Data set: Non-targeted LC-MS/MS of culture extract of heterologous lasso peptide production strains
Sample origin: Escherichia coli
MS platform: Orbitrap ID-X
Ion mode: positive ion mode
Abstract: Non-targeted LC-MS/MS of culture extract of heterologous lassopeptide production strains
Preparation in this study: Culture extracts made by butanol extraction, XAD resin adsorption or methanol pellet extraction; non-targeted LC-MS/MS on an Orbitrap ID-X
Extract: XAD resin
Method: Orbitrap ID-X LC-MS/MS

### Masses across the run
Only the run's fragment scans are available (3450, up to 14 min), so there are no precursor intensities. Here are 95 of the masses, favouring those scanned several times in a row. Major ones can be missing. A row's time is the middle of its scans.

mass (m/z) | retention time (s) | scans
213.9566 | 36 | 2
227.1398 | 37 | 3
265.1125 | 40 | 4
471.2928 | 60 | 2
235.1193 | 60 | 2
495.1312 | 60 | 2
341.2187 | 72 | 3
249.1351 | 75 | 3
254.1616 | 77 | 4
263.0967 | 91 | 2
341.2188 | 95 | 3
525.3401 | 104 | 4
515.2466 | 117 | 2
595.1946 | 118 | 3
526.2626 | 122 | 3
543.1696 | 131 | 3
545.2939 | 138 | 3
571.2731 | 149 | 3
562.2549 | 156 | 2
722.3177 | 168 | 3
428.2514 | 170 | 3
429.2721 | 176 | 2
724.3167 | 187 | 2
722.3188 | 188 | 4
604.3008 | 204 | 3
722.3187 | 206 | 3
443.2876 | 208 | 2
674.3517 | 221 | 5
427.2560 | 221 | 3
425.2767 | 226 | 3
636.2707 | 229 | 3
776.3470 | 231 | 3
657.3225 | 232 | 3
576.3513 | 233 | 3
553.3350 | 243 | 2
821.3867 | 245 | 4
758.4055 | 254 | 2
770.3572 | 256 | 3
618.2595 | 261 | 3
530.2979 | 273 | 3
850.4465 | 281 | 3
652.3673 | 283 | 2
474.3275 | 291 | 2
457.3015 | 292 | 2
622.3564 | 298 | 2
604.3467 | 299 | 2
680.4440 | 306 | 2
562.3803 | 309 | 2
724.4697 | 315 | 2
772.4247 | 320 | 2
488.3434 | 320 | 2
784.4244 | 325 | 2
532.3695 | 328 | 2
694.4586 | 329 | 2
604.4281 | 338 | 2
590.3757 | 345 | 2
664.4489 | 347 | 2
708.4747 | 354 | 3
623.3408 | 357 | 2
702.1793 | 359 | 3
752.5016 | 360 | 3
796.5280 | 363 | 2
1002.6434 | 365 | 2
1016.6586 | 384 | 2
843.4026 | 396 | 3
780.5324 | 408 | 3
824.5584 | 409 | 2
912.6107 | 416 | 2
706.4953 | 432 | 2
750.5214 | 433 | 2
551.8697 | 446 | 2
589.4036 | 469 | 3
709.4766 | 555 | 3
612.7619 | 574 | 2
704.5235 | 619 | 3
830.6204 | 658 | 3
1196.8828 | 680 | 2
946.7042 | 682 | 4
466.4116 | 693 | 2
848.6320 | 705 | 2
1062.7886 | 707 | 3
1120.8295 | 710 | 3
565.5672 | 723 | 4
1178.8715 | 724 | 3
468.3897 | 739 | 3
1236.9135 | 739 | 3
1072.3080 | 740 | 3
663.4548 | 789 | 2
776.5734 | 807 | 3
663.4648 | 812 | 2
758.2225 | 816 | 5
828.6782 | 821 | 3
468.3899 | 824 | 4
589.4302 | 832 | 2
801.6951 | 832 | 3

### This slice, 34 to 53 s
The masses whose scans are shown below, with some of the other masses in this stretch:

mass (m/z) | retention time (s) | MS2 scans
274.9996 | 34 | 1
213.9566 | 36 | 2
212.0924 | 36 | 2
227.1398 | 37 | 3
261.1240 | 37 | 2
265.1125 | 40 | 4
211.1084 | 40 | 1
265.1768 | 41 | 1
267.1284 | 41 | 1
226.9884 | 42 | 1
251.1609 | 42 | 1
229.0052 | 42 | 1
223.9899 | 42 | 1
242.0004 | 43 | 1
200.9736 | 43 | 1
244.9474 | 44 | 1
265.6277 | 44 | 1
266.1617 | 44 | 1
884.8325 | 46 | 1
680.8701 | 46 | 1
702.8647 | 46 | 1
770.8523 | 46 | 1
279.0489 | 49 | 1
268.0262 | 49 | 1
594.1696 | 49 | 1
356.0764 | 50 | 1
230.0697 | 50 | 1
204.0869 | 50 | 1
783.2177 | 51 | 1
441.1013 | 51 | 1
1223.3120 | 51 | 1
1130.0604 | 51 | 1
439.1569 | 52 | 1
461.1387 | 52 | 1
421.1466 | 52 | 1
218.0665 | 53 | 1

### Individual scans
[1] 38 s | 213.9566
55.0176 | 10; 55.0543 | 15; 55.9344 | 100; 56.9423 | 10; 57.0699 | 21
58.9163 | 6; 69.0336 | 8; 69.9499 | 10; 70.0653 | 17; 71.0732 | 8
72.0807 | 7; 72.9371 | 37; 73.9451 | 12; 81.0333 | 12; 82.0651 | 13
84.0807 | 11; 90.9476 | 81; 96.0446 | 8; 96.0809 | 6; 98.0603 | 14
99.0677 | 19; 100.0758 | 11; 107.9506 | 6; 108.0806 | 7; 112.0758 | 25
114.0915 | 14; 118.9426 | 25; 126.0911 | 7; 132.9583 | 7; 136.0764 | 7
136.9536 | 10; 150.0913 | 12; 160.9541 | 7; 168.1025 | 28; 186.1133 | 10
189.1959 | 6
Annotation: Likely iron adduct ion: FeC6H6O5+.

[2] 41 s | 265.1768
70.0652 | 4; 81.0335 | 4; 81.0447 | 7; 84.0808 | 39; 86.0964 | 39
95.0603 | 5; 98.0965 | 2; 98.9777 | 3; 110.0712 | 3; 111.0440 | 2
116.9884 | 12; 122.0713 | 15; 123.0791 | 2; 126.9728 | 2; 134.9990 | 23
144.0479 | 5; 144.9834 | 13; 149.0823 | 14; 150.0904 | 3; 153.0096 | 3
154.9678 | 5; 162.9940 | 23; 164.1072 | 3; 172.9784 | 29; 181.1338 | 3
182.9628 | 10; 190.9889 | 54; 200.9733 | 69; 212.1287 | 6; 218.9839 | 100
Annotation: Composition C11H25N2O5+; not identified further. A better scan would help confirm this. Some main peaks are unassigned, so the spectrum may be mixed.

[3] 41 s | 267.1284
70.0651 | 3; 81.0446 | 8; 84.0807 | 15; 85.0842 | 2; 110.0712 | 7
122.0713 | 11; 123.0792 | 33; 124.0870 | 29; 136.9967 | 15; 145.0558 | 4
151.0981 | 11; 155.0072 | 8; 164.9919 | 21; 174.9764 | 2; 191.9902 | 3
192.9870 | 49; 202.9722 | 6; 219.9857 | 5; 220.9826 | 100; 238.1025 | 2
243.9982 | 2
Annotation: Ion formula probably C12H19N4OS+. A better scan would help confirm this. Some main peaks are unassigned, so the spectrum may be mixed.

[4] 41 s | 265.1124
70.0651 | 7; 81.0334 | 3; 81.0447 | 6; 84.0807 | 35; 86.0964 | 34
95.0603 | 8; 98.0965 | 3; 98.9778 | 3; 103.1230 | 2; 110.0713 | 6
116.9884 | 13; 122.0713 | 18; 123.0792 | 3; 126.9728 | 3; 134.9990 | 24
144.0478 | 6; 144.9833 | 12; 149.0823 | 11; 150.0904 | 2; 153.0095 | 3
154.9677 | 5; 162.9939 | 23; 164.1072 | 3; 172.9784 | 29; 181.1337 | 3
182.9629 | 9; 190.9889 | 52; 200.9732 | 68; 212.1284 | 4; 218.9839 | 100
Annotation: Composition C12H17N4OS+; not identified further. A better scan would help confirm this. Some main peaks are unassigned, so the spectrum may be mixed.

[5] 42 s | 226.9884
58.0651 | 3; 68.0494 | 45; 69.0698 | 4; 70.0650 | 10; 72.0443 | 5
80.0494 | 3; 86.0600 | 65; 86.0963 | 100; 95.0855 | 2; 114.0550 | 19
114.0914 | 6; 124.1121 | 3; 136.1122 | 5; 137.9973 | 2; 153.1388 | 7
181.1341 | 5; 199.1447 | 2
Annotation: Formula: undetermined. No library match.

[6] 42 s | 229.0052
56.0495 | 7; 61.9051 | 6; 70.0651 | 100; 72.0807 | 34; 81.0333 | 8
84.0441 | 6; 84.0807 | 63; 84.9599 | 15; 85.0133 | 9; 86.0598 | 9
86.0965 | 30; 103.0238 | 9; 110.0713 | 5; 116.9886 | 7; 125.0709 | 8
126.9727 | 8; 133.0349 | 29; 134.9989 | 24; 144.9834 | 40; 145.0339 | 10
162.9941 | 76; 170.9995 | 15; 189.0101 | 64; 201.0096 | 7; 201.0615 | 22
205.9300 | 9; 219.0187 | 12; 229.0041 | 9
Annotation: Formula: undetermined. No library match.

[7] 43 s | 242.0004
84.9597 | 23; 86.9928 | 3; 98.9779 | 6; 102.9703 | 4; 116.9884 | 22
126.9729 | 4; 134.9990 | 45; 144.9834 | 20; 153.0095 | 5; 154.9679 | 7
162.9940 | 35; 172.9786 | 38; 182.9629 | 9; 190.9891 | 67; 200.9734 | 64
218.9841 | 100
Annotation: Ion formula probably C13H5ClNO2+. Another ion of the same compound would help confirm this.

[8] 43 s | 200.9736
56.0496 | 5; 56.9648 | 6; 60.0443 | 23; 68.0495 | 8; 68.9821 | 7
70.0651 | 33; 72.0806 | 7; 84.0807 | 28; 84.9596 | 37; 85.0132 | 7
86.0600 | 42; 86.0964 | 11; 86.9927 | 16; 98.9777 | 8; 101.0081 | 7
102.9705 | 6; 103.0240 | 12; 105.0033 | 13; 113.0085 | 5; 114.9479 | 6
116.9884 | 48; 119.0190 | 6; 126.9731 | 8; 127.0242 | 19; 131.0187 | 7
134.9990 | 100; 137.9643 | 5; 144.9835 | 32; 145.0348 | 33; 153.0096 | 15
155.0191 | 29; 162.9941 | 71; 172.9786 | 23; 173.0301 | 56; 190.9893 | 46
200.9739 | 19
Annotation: Neutral losses: CO to 172.9786. Formula: undetermined. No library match.

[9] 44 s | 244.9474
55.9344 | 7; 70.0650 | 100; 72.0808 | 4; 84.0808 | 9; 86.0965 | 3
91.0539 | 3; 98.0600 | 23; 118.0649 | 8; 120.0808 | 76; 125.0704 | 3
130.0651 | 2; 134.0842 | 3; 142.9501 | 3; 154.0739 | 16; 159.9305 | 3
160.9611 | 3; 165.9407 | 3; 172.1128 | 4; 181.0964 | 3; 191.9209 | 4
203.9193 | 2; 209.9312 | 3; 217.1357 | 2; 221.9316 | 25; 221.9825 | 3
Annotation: Reads as inorganic or metal-containing ion. A better scan would help confirm this.

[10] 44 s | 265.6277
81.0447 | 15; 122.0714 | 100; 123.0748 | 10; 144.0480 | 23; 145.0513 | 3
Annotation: Formula: undetermined. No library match.

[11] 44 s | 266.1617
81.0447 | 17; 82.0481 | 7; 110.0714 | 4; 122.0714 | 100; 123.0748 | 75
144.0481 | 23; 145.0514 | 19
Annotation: Ion formula probably C12H20N5O2+. Another ion of the same compound would help confirm this.
Peaks:
- 145.0514 C7H5N4+
- 122.0714 C6H8N3+
- 110.0714 C5H8N3+
- 81.0447 C4H5N2+

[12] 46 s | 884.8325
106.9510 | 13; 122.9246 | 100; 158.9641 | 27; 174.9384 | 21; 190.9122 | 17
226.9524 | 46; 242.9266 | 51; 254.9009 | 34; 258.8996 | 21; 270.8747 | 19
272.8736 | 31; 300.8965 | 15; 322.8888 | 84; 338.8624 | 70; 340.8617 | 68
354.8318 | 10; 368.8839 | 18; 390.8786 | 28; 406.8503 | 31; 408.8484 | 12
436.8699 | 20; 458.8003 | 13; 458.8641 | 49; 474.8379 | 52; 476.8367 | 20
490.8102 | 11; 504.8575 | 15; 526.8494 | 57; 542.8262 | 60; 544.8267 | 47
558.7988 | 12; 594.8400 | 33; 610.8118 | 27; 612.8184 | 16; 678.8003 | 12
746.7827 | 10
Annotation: Likely salt cluster ion: C12H23O24S2PNa7K2+. A better scan would help confirm this.

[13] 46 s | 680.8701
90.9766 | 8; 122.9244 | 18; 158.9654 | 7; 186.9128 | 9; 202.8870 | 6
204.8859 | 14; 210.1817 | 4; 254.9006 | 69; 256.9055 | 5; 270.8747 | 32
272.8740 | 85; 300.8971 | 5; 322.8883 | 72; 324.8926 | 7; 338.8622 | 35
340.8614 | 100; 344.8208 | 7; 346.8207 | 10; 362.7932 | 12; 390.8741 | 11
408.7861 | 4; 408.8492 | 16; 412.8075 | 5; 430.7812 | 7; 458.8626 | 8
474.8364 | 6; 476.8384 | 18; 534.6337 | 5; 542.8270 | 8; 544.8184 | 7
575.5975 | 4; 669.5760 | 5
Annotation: Reads as inorganic or metal-containing ion.

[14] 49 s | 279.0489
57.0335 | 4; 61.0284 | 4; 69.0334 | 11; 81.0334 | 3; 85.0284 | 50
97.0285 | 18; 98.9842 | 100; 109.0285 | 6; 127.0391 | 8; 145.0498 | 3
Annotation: [M+H]+ of C6H15O10P; best candidate, uncertain: O=P(O)(O)OC(O)C(O)C(O)C(O)C(O)CO.
Peaks:
- 127.0391 C6H7O3+
- 109.0285 C6H5O2+
- 98.9842 H4O4P+
- 97.0285 C5H5O2+
- 85.0284 C4H5O2+
- 69.0334 C4H5O+
- 61.0284 C2H5O2+
Structure candidates for C6H15O10P [M+H]+, most likely first:
- O=P(O)(O)OC(O)C(O)C(O)C(O)C(O)CO: 0.54
- none of these: 0.46

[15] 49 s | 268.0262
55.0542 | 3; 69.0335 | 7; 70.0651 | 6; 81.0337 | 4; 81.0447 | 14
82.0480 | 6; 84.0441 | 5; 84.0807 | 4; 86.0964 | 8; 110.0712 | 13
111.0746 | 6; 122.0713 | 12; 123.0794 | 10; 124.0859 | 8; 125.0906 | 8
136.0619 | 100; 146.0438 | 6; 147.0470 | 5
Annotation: Small ions: 136.0619 C5H6N5+, 84.0441 C4H6NO+, 69.0335 C4H5O+. Formula: undetermined. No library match.

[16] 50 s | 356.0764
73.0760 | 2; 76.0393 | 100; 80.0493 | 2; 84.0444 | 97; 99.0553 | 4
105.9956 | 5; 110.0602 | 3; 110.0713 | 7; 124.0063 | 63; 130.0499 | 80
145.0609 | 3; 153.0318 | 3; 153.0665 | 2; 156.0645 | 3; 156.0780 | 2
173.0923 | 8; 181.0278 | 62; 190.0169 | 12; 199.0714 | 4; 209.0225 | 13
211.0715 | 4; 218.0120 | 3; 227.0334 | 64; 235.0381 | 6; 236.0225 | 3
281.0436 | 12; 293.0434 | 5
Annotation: Likely Glutathionesulfonic acid, NC(CCC(=O)NC(CS(=O)(=O)O)C(=O)NCC(=O)O)C(=O)O or a close isomer (C10H17N3O9S, [M+H]+). Likely class: Carboxylic acids and derivatives.
Peaks:
- 293.0434 C9H13N2O7S+
- 281.0436 C8H13N2O7S+
- 235.0381 C7H11N2O5S+
- 227.0334 C5H11N2O6S+
- 211.0715 C9H11N2O4+
- 209.0225 C5H9N2O5S+
- 190.0169 C6H8NO4S+
- 181.0278 C4H9N2O4S+
- 173.0923 C7H13N2O3+
- 130.0499 C5H8NO3+
- 124.0063 C2H6NO3S+
- 110.0713 C5H8N3+
- 105.9956 C2H4NO2S+
- 84.0444 C4H6NO+
- 76.0393 C2H6NO2+

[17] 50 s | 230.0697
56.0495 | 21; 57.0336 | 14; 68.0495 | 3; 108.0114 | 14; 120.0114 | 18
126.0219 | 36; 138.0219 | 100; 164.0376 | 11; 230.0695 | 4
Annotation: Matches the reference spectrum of TES. Formula C6H15NO6S, ion [M+H]+, structure O=S(=O)(O)CCNC(CO)(CO)CO.
Peaks:
- 230.0695 C6H16NO6S+ (precursor)
- 164.0376 C5H10NO3S+
- 138.0219 C3H8NO3S+
- 126.0219 C2H8NO3S+
- 120.0114 C3H6NO2S+
- 108.0114 C2H6NO2S+
- 57.0336 C3H5O+
- 56.0495 C3H6N+

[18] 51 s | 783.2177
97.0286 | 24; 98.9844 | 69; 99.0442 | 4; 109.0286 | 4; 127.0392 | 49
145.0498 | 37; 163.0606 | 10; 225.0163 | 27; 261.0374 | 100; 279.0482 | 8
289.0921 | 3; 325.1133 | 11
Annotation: Small ions: 145.0498 C6H9O4+, 127.0392 C6H7O3+, 97.0286 C5H5O2+. Formula: undetermined. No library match.

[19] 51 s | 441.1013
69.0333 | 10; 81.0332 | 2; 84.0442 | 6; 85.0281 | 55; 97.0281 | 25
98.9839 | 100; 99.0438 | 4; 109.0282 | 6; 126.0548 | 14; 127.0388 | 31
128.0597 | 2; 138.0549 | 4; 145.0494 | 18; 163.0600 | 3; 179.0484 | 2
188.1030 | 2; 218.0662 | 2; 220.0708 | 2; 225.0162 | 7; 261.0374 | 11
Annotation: Likely formula C12H25O15P ([M+H]+, ion C12H26O15P+).
Peaks:
- 261.0374 C6H14O9P+
- 225.0162 C6H10O7P+
- 145.0494 C6H9O4+
- 127.0388 C6H7O3+
- 109.0282 C6H5O2+
- 98.9839 H4O4P+
- 97.0281 C5H5O2+
- 85.0281 C4H5O2+
- 69.0333 C4H5O+

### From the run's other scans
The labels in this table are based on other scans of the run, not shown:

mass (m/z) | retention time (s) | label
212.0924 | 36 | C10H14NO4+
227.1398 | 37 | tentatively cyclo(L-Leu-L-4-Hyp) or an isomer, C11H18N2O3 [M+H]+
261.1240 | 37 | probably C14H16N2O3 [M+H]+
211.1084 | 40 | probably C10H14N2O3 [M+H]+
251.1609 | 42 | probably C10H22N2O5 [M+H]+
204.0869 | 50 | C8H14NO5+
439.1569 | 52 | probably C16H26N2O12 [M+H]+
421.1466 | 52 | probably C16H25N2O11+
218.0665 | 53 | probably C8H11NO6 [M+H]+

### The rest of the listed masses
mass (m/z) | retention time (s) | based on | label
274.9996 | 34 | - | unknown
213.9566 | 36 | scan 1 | probably an iron adduct ion
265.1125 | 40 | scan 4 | probably C12H17N4OS+ (the spectrum may be mixed)
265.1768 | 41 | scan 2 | probably C11H25N2O5+ (the spectrum may be mixed)
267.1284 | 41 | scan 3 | tentatively C12H19N4OS+ (the spectrum may be mixed)
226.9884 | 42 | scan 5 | unknown
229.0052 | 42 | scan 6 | unknown
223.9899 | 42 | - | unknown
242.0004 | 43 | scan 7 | tentatively C13H5ClNO2+
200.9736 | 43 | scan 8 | unknown
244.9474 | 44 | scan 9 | probably an inorganic or metal-containing ion
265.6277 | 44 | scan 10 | unknown
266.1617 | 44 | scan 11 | tentatively C12H20N5O2+
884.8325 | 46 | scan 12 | probably a salt cluster ion
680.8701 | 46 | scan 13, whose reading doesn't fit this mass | unknown
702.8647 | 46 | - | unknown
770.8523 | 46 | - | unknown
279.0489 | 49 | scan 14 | tentatively O=P(O)(O)OC(O)C(O)C(O)C(O)C(O)CO, C6H15O10P [M+H]+
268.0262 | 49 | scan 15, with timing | probably [M+K]+ of the molecule that gives 230.0697 (putatively TES), usually a lab contaminant
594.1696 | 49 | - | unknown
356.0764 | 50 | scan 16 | likely Glutathionesulfonic acid or an isomer, C10H17N3O9S [M+H]+
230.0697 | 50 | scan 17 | putatively TES, C6H15NO6S [M+H]+, usually a lab contaminant
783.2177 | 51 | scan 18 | unknown
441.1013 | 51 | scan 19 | probably C12H25O15P [M+H]+
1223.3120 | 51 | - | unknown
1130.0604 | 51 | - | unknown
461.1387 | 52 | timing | probably [M+Na]+ of the molecule that gives 439.1569 (C16H26N2O12)

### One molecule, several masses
- At 50 s, 2 masses probably come from one molecule, putatively TES (C6H15NO6S), usually a lab contaminant: 230.0697 [M+H]+ and 268.0262 [M+K]+.
- At 52 s, 2 masses probably come from one molecule, C16H26N2O12: 439.1569 [M+H]+ and 461.1387 [M+Na]+.